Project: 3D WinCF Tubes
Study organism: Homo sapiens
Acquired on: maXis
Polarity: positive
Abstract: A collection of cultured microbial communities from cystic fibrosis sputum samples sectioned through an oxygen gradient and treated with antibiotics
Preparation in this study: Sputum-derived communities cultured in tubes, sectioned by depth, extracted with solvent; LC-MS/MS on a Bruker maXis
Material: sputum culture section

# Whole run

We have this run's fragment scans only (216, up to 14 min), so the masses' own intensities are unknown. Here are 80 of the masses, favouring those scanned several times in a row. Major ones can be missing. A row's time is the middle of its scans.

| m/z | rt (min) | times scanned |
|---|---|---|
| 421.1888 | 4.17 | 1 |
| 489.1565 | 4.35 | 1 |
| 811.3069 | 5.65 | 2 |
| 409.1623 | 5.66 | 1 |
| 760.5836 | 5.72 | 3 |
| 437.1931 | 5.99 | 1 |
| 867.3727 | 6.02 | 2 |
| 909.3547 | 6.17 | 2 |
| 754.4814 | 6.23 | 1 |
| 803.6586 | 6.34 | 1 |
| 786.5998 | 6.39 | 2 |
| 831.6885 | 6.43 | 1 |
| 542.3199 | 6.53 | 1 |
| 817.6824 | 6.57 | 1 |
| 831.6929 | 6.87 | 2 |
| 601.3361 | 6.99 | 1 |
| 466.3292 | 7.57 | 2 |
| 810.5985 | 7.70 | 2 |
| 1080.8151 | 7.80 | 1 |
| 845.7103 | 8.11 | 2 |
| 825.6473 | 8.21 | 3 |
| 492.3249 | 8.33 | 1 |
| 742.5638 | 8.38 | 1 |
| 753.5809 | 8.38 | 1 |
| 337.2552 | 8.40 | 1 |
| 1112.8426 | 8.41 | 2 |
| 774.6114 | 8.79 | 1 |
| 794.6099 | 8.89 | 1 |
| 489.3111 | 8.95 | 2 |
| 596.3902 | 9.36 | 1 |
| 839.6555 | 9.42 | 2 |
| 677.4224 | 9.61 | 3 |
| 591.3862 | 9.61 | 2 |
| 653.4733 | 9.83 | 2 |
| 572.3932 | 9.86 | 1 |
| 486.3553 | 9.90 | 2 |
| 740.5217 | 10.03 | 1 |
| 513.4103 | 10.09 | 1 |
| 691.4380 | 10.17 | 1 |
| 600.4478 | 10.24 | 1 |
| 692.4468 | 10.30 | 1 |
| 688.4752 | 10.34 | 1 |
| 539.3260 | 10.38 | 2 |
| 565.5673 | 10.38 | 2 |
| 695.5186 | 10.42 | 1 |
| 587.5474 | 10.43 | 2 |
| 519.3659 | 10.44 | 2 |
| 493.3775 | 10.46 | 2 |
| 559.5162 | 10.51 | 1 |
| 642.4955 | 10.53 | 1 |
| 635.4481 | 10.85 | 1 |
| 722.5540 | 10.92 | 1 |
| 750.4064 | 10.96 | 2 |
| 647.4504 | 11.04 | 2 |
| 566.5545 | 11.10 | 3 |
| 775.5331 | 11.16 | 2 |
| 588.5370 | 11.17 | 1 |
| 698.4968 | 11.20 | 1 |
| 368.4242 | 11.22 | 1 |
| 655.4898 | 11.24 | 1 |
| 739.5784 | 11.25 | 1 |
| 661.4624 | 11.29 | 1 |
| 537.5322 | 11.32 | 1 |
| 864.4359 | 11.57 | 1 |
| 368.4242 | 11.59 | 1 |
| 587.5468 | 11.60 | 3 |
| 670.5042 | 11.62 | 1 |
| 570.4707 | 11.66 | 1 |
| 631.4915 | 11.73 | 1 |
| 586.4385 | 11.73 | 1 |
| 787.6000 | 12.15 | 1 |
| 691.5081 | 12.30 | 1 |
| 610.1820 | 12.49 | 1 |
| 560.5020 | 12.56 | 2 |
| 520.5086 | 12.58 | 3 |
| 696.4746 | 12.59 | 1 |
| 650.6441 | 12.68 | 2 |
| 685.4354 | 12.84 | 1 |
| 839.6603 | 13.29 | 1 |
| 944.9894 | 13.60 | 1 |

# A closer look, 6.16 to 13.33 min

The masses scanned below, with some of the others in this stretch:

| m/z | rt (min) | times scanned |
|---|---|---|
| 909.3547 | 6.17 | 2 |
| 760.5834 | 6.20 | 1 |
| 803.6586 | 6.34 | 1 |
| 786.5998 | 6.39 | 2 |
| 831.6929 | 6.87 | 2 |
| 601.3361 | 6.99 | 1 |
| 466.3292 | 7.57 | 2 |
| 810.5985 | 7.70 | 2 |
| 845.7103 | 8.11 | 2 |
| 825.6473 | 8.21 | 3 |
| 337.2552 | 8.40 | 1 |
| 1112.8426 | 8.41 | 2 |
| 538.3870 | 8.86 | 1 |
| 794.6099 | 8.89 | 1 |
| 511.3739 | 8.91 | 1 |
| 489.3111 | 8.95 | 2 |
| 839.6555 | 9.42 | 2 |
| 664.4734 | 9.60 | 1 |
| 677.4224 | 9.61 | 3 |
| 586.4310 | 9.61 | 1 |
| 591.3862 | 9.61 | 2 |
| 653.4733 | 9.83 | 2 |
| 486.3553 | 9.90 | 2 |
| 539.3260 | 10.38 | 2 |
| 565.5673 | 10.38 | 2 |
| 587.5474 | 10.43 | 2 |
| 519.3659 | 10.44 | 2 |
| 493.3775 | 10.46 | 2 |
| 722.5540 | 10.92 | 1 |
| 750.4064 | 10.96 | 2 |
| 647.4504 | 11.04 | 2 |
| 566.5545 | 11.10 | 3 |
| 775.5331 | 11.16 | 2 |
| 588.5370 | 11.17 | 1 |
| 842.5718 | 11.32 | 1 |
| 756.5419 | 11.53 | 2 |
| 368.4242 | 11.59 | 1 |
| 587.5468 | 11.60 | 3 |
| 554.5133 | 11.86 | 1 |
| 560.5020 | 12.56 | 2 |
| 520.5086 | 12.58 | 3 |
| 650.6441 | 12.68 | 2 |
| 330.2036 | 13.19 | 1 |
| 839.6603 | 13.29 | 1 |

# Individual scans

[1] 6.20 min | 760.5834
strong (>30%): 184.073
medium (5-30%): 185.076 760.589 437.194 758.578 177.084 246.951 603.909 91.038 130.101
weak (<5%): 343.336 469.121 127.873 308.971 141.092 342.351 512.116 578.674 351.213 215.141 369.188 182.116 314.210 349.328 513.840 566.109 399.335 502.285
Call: PC 34:1, C42H82NO8P, [M+H]+; phosphatidylcholine by its class-specific fragments. Sum composition; the individual chains are not resolved.
Assigned peaks: m/z 760.589 C42H83NO8P+ (precursor); m/z 343.336 C25H43+; m/z 215.141 C15H19O+; m/z 141.092 C8H13O2+; m/z 91.038 C3H7O3+

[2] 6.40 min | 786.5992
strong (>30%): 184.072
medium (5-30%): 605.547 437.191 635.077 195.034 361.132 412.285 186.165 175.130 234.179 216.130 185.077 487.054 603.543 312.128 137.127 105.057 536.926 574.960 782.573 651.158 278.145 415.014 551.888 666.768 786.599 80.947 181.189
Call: phosphatidylcholine; PC 36:2; C44H84NO8P; [M+H]+.
Assigned peaks: m/z 786.599 C44H85NO8P+ (precursor); m/z 605.547 C39H73O4+; m/z 412.285 C26H38NO3+

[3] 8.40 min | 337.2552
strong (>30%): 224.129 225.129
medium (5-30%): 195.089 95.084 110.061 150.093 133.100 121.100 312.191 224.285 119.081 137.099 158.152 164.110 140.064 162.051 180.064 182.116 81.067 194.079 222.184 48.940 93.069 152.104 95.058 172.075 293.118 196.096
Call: Ion formula probably C20H34NO3+. What was isolated is the M+1 isotope of that ion. (p = 0.63)

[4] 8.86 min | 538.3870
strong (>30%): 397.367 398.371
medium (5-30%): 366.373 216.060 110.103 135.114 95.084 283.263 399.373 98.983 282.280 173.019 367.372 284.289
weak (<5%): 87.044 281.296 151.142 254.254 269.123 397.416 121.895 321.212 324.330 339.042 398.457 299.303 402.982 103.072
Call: [M+H]+ of LPE 22:0, C27H56NO7P (rule-based lipid annotation).
Assigned peaks: m/z 397.367 C25H49O3+; m/z 366.373 C24H48NO+; m/z 283.263 C18H35O2+; m/z 282.280 C18H36NO+; m/z 173.019 C3H10O6P+; m/z 98.983 H4O4P+; m/z 95.084 C7H11+; m/z 87.044 C4H7O2+

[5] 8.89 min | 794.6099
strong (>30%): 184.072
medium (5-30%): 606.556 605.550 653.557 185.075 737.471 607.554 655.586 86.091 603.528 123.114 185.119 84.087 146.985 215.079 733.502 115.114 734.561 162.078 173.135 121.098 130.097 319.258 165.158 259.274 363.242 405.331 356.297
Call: C46H85NO7P+; most likely C46H84NO7P as [M+H]+. No structure assigned. (p = 0.84). Class: Glycerophospholipids. This scan alone may not settle the call.
Assigned peaks: m/z 605.550 C39H73O4+; m/z 405.331 C26H45O3+

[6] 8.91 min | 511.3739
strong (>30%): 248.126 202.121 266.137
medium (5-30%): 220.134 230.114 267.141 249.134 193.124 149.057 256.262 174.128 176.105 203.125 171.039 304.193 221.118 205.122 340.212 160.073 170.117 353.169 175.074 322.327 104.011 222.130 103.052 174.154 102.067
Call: Ion formula probably C28H51N2O6+. This ion alone may not settle the call. (p = 0.67).
Assigned peaks: m/z 340.212 C18H30NO5+; m/z 266.137 C14H20NO4+; m/z 256.262 C16H34NO+; m/z 249.134 C11H21O6+; m/z 248.126 C14H18NO3+; m/z 221.118 C13H17O3+; m/z 220.134 C13H18NO2+; m/z 205.122 C13H17O2+; m/z 202.121 C13H16NO+; m/z 176.105 C11H14NO+; m/z 175.074 C11H11O2+; m/z 174.128 C12H16N+; m/z 171.039 C6H7N2O4+; m/z 170.117 C9H16NO2+

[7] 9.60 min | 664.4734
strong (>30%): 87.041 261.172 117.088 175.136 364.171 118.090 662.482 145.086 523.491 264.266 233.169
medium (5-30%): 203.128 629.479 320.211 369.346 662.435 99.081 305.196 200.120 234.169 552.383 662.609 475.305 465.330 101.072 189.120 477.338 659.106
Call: By mass alone: 101.072 C4H9N2O+, 99.081 C6H11O+. No formula scored well. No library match.

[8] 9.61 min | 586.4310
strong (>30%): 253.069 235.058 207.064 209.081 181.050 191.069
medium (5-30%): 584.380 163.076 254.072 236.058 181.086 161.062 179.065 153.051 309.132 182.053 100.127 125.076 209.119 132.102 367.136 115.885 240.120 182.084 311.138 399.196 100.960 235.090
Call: C32H60NO8+; most likely C32H56O8 as [M+NH4]+. No structure assigned. (p = 0.71).
Assigned peaks: m/z 309.132 C16H21O6+; m/z 253.069 C12H13O6+; m/z 235.058 C12H11O5+; m/z 209.081 C11H13O4+; m/z 207.064 C11H11O4+; m/z 191.069 C11H11O3+; m/z 181.086 C10H13O3+; m/z 181.050 C9H9O4+; m/z 163.076 C10H11O2+

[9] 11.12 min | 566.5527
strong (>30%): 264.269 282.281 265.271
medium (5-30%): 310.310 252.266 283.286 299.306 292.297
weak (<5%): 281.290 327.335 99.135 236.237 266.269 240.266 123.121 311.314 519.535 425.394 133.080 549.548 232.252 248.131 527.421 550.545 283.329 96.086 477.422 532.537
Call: [M+H]+ of Cer 18:1;O2/18:0, C36H71NO3 (rule-based lipid annotation). Double-bond positions are not determined.
Assigned peaks: m/z 310.310 C20H40NO+; m/z 292.297 C20H38N+; m/z 264.269 C18H34N+; m/z 252.266 C17H34N+; m/z 240.266 C16H34N+; m/z 236.237 C16H30N+

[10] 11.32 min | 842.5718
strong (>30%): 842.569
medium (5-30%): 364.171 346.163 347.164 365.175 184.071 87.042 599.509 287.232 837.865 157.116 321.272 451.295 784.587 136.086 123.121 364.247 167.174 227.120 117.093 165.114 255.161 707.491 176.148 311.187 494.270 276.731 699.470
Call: The ion is best explained as C49H81NO8P+.
Assigned peaks: m/z 842.569 C49H81NO8P+ (precursor); m/z 699.470 C42H68O6P+; m/z 365.175 C23H25O4+; m/z 364.247 C21H34NO4+; m/z 347.164 C23H23O3+

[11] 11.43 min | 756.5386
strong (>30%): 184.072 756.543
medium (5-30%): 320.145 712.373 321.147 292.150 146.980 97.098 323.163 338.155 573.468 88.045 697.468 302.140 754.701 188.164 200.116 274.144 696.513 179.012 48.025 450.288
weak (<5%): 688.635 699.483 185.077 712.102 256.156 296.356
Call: Ranked ion formulas (unconfirmed): C43H75NNaO8+, score 0.08. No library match.

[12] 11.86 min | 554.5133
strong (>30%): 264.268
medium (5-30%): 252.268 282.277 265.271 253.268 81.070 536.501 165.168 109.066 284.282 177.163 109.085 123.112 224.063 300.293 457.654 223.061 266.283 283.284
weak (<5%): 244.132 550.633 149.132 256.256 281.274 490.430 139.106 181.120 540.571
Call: C34H68NO4+; most likely C34H67NO4 as [M+H]+. No structure assigned. (p = 0.93).
Assigned peaks: m/z 536.501 C34H66NO3+ (H2O lost); m/z 282.277 C18H36NO+; m/z 266.283 C18H36N+; m/z 264.268 C18H34N+; m/z 252.268 C17H34N+; m/z 177.163 C13H21+; m/z 149.132 C11H17+; m/z 81.070 C6H9+

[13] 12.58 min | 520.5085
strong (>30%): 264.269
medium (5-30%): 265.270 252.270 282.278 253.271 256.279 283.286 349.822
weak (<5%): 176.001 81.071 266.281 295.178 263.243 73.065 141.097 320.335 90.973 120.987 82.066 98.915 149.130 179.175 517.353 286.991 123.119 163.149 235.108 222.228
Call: Level 3: Cer 18:1;O2/16:0 | C34H67NO3 | [M+H-H2O]+.
Assigned peaks: m/z 282.278 C18H36NO+; m/z 266.281 C18H36N+; m/z 264.269 C18H34N+; m/z 252.270 C17H34N+; m/z 82.066 C5H8N+; m/z 81.071 C6H9+; m/z 73.065 C4H9O+

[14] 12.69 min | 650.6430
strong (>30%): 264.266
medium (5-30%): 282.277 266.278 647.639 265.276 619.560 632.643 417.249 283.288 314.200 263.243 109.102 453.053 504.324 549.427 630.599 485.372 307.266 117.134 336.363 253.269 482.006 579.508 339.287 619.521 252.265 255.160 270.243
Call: Lipid: Cer 18:1;O2/24:0 (C42H83NO3, [M+H]+).
Assigned peaks: m/z 339.287 C21H39O3+; m/z 336.363 C23H46N+; m/z 282.277 C18H36NO+; m/z 270.243 C16H32NO2+; m/z 264.266 C18H34N+; m/z 109.102 C8H13+

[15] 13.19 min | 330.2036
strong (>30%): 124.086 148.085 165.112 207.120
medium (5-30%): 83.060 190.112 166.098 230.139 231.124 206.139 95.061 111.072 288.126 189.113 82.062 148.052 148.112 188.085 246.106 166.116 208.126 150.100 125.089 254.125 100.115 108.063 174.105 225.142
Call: By mass alone: 148.112 C10H14N+, 95.061 C5H7N2+. No formula scored well. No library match.

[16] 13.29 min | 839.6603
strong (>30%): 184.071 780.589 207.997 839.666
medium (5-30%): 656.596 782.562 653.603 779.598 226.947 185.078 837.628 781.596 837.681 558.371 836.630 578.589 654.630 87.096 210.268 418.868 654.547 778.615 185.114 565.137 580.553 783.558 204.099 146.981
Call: Ion formula probably C48H92N2O7P+. This scan alone may not settle the call.

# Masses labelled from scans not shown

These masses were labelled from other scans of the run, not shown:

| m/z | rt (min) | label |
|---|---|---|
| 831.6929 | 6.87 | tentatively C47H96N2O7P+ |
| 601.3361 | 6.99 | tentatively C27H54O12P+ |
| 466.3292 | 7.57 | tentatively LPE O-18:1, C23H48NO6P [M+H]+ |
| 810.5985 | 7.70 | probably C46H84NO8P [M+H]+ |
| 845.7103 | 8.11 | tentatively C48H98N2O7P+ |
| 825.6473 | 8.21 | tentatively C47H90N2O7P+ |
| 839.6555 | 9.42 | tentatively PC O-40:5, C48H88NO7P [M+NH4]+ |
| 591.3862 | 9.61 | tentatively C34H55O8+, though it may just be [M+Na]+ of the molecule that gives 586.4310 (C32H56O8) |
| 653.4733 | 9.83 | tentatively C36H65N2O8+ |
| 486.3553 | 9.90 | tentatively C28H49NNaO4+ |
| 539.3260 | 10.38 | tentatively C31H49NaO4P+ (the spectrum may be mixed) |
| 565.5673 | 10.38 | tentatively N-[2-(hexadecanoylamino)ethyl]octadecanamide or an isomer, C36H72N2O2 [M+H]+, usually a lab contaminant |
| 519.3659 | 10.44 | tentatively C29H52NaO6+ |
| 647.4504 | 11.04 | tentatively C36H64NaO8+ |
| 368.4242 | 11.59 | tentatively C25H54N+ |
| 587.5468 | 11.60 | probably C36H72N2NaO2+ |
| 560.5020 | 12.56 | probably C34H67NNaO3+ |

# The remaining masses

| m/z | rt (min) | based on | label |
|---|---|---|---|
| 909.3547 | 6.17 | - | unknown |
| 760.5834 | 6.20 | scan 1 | PC 34:1, C42H82NO8P [M+H]+ |
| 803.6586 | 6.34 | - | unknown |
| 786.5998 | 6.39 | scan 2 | PC 36:2, C44H84NO8P [M+H]+ |
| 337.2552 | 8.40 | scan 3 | perhaps an isotope peak of C20H34NO3+ |
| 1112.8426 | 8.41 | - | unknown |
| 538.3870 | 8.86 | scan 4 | LPE 22:0, C27H56NO7P [M+H]+ |
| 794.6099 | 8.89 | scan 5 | probably C46H84NO7P [M+H]+ |
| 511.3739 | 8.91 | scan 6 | tentatively C28H51N2O6+ |
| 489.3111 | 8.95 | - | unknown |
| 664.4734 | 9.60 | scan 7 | unknown |
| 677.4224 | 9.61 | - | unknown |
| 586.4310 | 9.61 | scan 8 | probably C32H56O8 [M+NH4]+ |
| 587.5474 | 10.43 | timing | probably [M+Na]+ of the molecule that gives 565.5673 (tentatively N-[2-(hexadecanoylamino)ethyl]octadecanamide or an isomer), usually a lab contaminant |
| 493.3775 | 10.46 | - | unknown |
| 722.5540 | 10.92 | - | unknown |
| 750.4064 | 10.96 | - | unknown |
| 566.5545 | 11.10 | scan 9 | Cer 18:1;O2/18:0, C36H71NO3 [M+H]+ |
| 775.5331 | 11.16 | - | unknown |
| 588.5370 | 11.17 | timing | probably [M+Na]+ of the molecule that gives 566.5545 (Cer 18:1;O2/18:0) |
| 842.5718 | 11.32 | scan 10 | C49H81NO8P+ |
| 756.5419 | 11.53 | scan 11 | unknown |
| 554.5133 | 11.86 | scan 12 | probably C34H67NO4 [M+H]+ |
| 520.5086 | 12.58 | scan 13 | Cer 18:1;O2/16:0, C34H67NO3 [M+H-H2O]+ |
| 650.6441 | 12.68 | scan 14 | Cer 18:1;O2/24:0, C42H83NO3 [M+H]+ |
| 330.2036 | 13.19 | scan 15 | unknown |
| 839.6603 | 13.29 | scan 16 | tentatively C48H92N2O7P+ |

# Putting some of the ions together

- At 10.38 min, 2 masses probably come from one molecule, tentatively N-[2-(hexadecanoylamino)ethyl]octadecanamide or an isomer (C36H72N2O2), usually a lab contaminant: 565.5673 [M+H]+ and 587.5474 [M+Na]+.
- At 11.10 min, 2 masses probably come from one molecule, Cer 18:1;O2/18:0 (C36H71NO3): 566.5545 [M+H]+ and 588.5370 [M+Na]+.